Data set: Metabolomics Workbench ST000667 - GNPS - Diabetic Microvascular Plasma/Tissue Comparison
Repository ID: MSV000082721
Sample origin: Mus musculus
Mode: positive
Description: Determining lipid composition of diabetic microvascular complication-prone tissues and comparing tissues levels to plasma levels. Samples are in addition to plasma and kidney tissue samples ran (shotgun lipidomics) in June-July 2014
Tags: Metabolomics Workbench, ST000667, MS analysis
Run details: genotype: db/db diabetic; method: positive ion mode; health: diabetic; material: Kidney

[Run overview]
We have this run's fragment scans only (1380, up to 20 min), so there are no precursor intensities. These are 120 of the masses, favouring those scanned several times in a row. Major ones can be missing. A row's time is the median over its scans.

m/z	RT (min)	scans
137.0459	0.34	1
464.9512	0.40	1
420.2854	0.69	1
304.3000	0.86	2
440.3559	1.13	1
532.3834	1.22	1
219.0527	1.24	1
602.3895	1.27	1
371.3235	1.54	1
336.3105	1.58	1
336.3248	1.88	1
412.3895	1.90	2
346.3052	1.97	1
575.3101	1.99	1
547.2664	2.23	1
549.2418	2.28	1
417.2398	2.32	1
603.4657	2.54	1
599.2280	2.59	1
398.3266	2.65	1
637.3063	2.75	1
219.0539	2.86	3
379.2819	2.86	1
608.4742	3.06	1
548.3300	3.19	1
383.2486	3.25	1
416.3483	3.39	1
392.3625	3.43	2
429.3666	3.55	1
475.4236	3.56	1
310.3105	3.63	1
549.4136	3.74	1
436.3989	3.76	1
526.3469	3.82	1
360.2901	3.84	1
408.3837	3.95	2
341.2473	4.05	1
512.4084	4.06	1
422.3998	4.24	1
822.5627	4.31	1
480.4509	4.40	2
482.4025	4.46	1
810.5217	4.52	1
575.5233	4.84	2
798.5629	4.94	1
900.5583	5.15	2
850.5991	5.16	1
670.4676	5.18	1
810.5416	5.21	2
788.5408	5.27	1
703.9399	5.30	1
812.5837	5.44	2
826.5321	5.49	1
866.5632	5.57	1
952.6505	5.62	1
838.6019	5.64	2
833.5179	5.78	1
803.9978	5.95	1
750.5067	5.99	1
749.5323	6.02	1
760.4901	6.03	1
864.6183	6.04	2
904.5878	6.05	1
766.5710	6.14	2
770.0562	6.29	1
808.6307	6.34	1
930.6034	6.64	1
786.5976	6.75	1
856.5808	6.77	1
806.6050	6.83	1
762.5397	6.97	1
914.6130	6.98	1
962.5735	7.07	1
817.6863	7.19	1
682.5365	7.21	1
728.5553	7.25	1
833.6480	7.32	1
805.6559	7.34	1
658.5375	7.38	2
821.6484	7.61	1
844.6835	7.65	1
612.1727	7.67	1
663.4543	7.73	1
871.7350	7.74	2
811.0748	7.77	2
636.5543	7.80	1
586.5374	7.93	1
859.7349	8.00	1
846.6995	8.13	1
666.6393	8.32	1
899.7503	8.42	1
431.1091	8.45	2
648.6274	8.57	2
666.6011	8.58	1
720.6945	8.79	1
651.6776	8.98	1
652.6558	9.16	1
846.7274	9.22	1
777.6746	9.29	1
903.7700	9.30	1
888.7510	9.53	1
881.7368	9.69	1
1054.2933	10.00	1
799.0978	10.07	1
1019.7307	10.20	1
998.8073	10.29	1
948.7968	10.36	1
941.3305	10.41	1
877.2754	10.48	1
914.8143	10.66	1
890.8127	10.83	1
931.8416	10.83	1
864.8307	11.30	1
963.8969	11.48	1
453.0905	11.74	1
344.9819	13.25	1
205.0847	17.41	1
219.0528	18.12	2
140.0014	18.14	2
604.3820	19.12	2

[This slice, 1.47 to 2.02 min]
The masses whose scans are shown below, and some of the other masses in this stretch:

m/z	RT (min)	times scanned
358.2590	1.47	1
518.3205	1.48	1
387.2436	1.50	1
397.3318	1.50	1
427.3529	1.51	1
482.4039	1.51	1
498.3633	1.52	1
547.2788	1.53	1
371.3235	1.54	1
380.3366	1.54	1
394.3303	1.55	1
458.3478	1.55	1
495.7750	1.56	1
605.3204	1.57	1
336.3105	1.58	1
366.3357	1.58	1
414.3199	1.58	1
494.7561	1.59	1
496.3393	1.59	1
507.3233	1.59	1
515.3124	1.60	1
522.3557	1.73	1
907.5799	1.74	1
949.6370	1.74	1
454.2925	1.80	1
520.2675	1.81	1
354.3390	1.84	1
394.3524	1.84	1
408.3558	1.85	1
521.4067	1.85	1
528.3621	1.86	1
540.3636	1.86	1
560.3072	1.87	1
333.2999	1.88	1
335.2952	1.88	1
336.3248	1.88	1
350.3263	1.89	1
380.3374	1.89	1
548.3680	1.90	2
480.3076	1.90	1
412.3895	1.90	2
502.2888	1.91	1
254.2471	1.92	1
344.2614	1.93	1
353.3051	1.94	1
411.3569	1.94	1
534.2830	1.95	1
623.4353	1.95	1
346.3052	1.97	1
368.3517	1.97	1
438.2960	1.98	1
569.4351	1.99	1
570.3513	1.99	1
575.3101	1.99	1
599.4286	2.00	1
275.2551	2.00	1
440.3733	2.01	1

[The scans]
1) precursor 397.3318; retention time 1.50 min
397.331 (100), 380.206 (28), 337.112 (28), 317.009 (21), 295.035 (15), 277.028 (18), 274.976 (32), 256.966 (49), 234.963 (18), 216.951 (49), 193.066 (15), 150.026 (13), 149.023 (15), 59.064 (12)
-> No confident formula. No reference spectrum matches.

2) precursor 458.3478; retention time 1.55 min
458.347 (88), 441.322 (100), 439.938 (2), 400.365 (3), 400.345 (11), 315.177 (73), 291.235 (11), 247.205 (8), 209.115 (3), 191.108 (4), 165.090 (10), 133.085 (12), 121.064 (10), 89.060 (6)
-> Ion C25H48NO6+, likely [M+NH4]+ of C25H44O6; structure open. Estimated probability 0.98. Likely class: Benzene and substituted derivatives.
Annotated peaks: 121.064 C8H9O+; 165.090 C10H13O2+; 247.205 C17H27O+; 400.345 C23H46NO4+ (C2H2O2 lost); 441.322 C25H45O6+ (NH3 lost); 458.347 precursor
Chance of each structure for C25H44O6 [M+NH4]+: CCCCCCC(C)(C)c1ccc(OCCOCCOCCOCCOCCO)cc1 50%; CCCCCCCCCc1ccc(OCCOCCOCCOCCOCCO)cc1 6%; CCC(C)CCC(CC)c1ccc(OCCOCCOCCOCCOCCO)cc1 4%; CCCCCC(C)(CC)c1ccc(OCCOCCOCCOCCOCCO)cc1 4%; not listed 36%

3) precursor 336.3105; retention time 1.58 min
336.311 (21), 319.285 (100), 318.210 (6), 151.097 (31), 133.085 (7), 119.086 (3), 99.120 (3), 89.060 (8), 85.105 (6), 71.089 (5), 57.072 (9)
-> Tentatively Triethylene Glycol Monododecyl Ether, CCCCCCCCCCCCOCCOCCOCCO or a related isomer (C18H38O4, [M+NH4]+). Estimated probability 0.65. Likely class: Organooxygen compounds.
Annotated peaks: 151.097 C6H15O4+ (C12H27N lost); 319.285 C18H39O4+ (NH3 lost); 336.311 precursor

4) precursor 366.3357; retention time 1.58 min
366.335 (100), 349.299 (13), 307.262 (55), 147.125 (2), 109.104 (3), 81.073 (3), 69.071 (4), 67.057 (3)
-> Ion C23H44NO2+, likely [M]+ of C23H44NO2; structure open. Estimated probability 0.82.
Annotated peaks: 69.071 C5H9+; 307.262 C20H35O2+ (C3H9N lost); 366.335 precursor

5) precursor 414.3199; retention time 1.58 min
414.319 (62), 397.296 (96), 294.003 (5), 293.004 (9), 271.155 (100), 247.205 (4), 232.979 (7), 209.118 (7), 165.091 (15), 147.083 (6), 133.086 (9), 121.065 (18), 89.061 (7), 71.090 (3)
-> Tentatively CCCCCCC(C)(C)c1ccc(OCCOCCOCCOCCO)cc1 or a related isomer (C23H40O5, [M+NH4]+). Estimated probability 0.52.
Annotated peaks: 121.065 C8H9O+; 165.091 C10H13O2+; 209.118 C12H17O3+; 271.155 C14H23O5+ (C9H21N lost); 397.296 C23H41O5+ (NH3 lost); 414.319 precursor
Chance of each structure for C23H40O5 [M+NH4]+: CCCCCCC(C)(C)c1ccc(OCCOCCOCCOCCO)cc1 43%; nonoxynol 4, CCCCCCCCCc1ccc(OCCOCCOCCOCCO)cc1 14%; CCCCCC(C)(CC)c1ccc(OCCOCCOCCOCCO)cc1 3%; not listed 40%

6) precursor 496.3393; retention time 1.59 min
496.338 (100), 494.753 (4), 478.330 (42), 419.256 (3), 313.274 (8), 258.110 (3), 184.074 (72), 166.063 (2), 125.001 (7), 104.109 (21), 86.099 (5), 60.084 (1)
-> Fragments are those of a lysophosphatidylcholine. Mass fits LPC 16:0, C24H50NO7P, as [M+H]+. The spectrum gives chain length, not branching or attachment site.
Annotated peaks: 125.001 C2H6O4P+; 184.074 C5H15NO4P+; 258.110 C8H21NO6P+; 313.274 C19H37O3+ (C5H14NO4P lost); 419.256 C21H40O6P+; 478.330 C24H49NO6P+ (H2O lost); 496.338 precursor

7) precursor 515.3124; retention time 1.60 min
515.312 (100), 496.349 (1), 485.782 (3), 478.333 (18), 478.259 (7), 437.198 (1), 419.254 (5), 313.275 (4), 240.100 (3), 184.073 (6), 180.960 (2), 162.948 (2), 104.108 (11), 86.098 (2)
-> Small ions: 104.108 C5H14NO+, 86.098 C5H12N+. Commonly read as 104.108 (choline), though other structures fit. No confident formula. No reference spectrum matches.

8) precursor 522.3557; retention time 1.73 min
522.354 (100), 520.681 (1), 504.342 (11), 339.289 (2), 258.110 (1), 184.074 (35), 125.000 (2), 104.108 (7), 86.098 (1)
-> Fragments are those of a lysophosphatidylcholine. Mass fits LPC 18:1, C26H52NO7P, as [M+H]+. The chain is known only by its carbons and double bonds.
Annotated peaks: 104.108 C5H14NO+; 125.000 C2H6O4P+; 184.074 C5H15NO4P+; 339.289 C21H39O3+ (C5H14NO4P lost); 522.354 precursor

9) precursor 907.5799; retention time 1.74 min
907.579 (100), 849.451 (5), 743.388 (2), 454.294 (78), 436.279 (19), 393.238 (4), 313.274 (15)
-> Ion formula C42H89N2O14P2+; adduct and structure open. Estimated probability 1.00. Likely class: Glycerophospholipids.
Annotated peaks: 313.274 C19H37O3+; 907.579 precursor

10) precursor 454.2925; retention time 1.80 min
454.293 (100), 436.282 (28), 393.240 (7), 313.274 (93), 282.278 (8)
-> lysophosphatidylethanolamine; LPE 16:0; C21H44NO7P; [M+H]+. Branching and the place of the chain on the backbone are not determined.
Annotated peaks: 282.278 C18H36NO+ (C3H9O6P lost); 313.274 C19H37O3+ (C2H8NO4P lost); 393.240 C19H38O6P+ (C2H7NO lost); 436.282 C21H43NO6P+ (H2O lost); 454.293 precursor

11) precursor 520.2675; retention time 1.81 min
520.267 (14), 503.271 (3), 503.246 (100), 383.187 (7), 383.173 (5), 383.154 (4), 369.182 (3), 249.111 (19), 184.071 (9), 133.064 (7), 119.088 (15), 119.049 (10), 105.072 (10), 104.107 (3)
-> Tentative composition C31H38NO6+. Estimated probability 0.58.
Annotated peaks: 119.049 C8H7O+; 133.064 C9H9O+; 249.111 C14H17O4+; 383.187 C23H27O5+ (C8H11NO lost); 503.246 C31H35O6+ (NH3 lost); 520.267 precursor

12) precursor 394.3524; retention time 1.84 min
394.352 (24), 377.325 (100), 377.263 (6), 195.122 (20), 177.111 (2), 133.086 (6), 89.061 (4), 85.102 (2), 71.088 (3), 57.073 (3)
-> Ion C21H48NO5+, likely [M+NH4]+ of C21H44O5; structure open. Estimated probability 0.91.
Annotated peaks: 195.122 C8H19O5+ (C13H29N lost); 377.325 C21H45O5+ (NH3 lost); 394.352 precursor
Chance of each structure for C21H44O5 [M+NH4]+: 2-[2-[2-(2-tridecoxyethoxy)ethoxy]ethoxy]ethanol, CCCCCCCCCCCCCOCCOCCOCCOCCO 26%; 2-[2-[2-[2-(11-methyldodecoxy)ethoxy]ethoxy]ethoxy]ethanol, CC(C)CCCCCCCCCCOCCOCCOCCOCCO 3%; not listed 71%

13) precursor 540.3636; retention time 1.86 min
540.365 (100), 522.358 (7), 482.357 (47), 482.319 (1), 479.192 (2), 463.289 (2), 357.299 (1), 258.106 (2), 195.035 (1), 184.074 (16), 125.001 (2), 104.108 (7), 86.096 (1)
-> Tentative composition C26H55NO8P+.

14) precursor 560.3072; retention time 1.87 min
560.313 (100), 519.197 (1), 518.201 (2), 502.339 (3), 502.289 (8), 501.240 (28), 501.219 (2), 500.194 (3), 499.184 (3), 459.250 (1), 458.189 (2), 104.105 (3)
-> Tentative composition C26H52KNO7P+. Another ion of the same compound would help confirm this. Estimated probability 0.50.
Annotated peaks: 501.240 C23H43KO7P+ (C3H9N lost); 560.313 precursor

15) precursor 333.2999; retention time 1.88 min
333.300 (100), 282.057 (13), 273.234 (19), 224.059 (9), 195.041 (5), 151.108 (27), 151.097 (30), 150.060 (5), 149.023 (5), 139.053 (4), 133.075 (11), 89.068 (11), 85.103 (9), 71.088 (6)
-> Tentative composition C19H41O4+. This scan alone may not settle the call.

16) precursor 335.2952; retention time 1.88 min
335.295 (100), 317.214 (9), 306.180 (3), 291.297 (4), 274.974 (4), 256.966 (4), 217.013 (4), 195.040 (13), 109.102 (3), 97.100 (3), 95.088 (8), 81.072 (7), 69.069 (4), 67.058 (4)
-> Tentative composition C22H39O2+. This scan alone may not settle the call.

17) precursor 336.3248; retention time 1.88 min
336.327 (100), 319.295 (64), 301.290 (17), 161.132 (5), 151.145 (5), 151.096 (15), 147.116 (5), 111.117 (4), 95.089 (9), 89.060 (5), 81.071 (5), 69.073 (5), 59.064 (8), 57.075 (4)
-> Tentative composition C22H42NO+. This scan alone may not settle the call.

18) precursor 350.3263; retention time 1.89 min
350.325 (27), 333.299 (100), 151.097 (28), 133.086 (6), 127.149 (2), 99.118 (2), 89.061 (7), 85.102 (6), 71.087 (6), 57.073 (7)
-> Tentatively 2-[2-(2-tridecoxyethoxy)ethoxy]ethanol, CCCCCCCCCCCCCOCCOCCOCCO or a related isomer (C19H40O4, [M+NH4]+). Estimated probability 0.51.
Annotated peaks: 85.102 C6H13+; 151.097 C6H15O4+ (C13H29N lost); 333.299 C19H41O4+ (NH3 lost); 350.325 precursor
Chance of each structure for C19H40O4 [M+NH4]+: 2-[2-(2-tridecoxyethoxy)ethoxy]ethanol, CCCCCCCCCCCCCOCCOCCOCCO 35%; 2-[2-[2-(11-methyldodecoxy)ethoxy]ethoxy]ethanol, CC(C)CCCCCCCCCCOCCOCCOCCO 5%; not listed 60%

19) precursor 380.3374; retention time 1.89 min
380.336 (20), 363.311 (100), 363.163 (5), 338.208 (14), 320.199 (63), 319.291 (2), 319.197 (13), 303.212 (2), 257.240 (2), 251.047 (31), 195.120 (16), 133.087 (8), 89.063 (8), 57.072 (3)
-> Ion formula C20H46NO5+; adduct and structure open. This scan alone may not settle the call. Some main peaks are unassigned, so the spectrum may be mixed.

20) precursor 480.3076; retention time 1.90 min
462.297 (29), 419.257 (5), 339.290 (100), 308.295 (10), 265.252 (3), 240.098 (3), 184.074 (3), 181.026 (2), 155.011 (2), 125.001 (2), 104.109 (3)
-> Lipid: LPE 18:1 (C23H46NO7P, [M+H]+). The chain is known only by its carbons and double bonds.
Annotated peaks: 308.295 C20H38NO+ (C3H9O6P lost); 339.290 C21H39O3+ (C2H8NO4P lost); 419.257 C21H40O6P+ (C2H7NO lost); 462.297 C23H45NO6P+ (H2O lost)

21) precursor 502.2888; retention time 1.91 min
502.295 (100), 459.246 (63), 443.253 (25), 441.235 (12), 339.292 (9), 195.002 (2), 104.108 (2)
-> Appears at about the same time as scan 20, and the two masses fit one molecule, C23H46NO7P, as [M+H]+ there and [M+Na]+ here. The ion is then C23H46NNaO7P+.

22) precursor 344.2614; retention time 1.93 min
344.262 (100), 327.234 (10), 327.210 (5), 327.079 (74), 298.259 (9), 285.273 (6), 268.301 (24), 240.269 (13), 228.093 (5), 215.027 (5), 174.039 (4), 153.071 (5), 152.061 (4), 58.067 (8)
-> Ion C19H38NO2S+, likely [M+H]+ of C19H37NO2S; structure open.

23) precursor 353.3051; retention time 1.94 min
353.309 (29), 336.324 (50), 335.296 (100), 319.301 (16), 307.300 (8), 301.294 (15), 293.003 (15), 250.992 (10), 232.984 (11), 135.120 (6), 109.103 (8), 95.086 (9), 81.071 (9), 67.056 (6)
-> Ion C22H41O3+, likely [M+H]+ of C22H40O3; structure open.

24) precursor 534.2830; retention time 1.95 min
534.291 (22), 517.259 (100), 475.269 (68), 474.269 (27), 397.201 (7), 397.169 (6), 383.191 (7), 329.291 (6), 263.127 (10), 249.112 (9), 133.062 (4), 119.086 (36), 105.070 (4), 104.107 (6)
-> Neutral losses: NH3 to 517.259. Small ions: 119.086 C9H11+, 104.107 C5H14NO+. No confident formula. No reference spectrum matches.

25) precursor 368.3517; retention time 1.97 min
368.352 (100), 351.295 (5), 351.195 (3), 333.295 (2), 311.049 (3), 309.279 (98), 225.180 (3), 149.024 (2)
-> Neutral losses: C3H9N to 309.279. Tentative formulas, best first: C23H46NO2+ 0.26. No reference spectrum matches.

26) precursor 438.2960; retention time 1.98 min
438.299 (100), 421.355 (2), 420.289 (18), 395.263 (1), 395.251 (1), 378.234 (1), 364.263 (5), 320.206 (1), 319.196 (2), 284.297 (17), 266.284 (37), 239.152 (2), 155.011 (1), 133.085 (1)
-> Tentative: LPE O-16:1 (C21H44NO6P, [M+H]+). Double-bond position and branching are not determined.
Annotated peaks: 155.011 C3H8O5P+; 266.284 C18H36N+ (C3H9O6P lost); 284.297 C18H38NO+ (C3H7O5P lost); 420.289 C21H43NO5P+ (H2O lost); 438.299 precursor

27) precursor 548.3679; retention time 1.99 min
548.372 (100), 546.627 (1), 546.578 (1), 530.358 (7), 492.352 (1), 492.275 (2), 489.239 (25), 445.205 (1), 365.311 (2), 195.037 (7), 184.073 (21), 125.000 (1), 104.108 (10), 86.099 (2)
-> lysophosphatidylcholine; LPC 20:2; C28H54NO7P; [M+H]+. Double-bond position and branching are not determined.
Annotated peaks: 104.108 C5H14NO+; 125.000 C2H6O4P+; 184.073 C5H15NO4P+; 530.358 C28H53NO6P+ (H2O lost); 548.372 precursor

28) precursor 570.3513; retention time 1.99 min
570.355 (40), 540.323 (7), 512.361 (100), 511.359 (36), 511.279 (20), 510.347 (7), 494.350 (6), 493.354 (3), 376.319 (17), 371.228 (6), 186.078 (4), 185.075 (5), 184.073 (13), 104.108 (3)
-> Ion formula C28H54NNaO7P+; adduct and structure open.

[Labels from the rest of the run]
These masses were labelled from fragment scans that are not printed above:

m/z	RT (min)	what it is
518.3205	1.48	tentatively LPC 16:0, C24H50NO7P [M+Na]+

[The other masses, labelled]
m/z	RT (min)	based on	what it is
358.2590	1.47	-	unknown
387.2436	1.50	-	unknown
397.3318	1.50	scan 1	unknown
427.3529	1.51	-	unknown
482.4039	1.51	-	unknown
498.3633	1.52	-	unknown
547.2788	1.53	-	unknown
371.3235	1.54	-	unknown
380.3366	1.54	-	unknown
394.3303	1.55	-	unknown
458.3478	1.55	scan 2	probably C25H44O6 [M+NH4]+
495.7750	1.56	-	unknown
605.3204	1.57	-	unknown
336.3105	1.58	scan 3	tentatively Triethylene Glycol Monododecyl Ether or an isomer, C18H38O4 [M+NH4]+, usually a lab contaminant
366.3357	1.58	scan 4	probably C23H44NO2 [M]+
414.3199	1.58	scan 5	tentatively CCCCCCC(C)(C)c1ccc(OCCOCCOCCOCCO)cc1 or an isomer, C23H40O5 [M+NH4]+, usually a lab contaminant
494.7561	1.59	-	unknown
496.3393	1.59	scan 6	LPC 16:0, C24H50NO7P [M+H]+
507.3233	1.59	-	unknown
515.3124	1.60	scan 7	unknown
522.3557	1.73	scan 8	LPC 18:1, C26H52NO7P [M+H]+
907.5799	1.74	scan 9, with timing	probably [2M+H]+ of the molecule that gives 454.2925 (LPE 16:0)
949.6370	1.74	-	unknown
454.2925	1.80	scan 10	LPE 16:0, C21H44NO7P [M+H]+
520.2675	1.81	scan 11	tentatively C31H38NO6+
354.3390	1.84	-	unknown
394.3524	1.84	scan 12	probably C21H44O5 [M+NH4]+
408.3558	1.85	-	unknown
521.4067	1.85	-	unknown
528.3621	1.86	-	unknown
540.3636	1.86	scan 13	tentatively C26H55NO8P+
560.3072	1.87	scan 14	tentatively C26H52KNO7P+
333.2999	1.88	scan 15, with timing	probably [M+H]+ of the molecule that gives 350.3263 (tentatively 2-[2-(2-tridecoxyethoxy)ethoxy]ethanol or an isomer), usually a lab contaminant
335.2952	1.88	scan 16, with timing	probably [M+H-H2O]+ of the molecule that gives 353.3051 (C22H40O3)
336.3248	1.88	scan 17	tentatively C22H42NO+
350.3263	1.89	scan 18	tentatively 2-[2-(2-tridecoxyethoxy)ethoxy]ethanol or an isomer, C19H40O4 [M+NH4]+, usually a lab contaminant
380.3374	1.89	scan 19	probably C20H46NO5+ (the spectrum may be mixed)
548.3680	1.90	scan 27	LPC 20:2, C28H54NO7P [M+H]+
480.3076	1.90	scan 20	LPE 18:1, C23H46NO7P [M+H]+
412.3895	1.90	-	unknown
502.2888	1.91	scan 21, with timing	probably [M+Na]+ of the molecule that gives 480.3076 (LPE 18:1)
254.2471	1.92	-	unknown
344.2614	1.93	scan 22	probably C19H37NO2S [M+H]+
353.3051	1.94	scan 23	probably C22H40O3 [M+H]+
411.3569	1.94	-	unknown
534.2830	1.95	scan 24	unknown
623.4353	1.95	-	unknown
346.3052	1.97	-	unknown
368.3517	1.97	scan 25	unknown
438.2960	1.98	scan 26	tentatively LPE O-16:1 or an isomer, C21H44NO6P [M+H]+
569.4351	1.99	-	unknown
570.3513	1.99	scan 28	probably C28H54NNaO7P+
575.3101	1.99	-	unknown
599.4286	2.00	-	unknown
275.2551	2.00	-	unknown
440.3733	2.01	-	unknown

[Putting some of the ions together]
- At 1.80 min, 2 masses probably come from one molecule, LPE 16:0 (C21H44NO7P): 454.2925 [M+H]+ and 907.5799 [2M+H]+.
- At 1.89 min, 2 masses probably come from one molecule, tentatively 2-[2-(2-tridecoxyethoxy)ethoxy]ethanol or an isomer (C19H40O4), usually a lab contaminant: 350.3263 [M+NH4]+ and 333.2999 [M+H]+.
- At 1.90 min, 2 masses probably come from one molecule, LPE 18:1 (C23H46NO7P): 480.3076 [M+H]+ and 502.2888 [M+Na]+.
- At 1.94 min, 2 masses probably come from one molecule, C22H40O3: 353.3051 [M+H]+ and 335.2952 [M+H-H2O]+.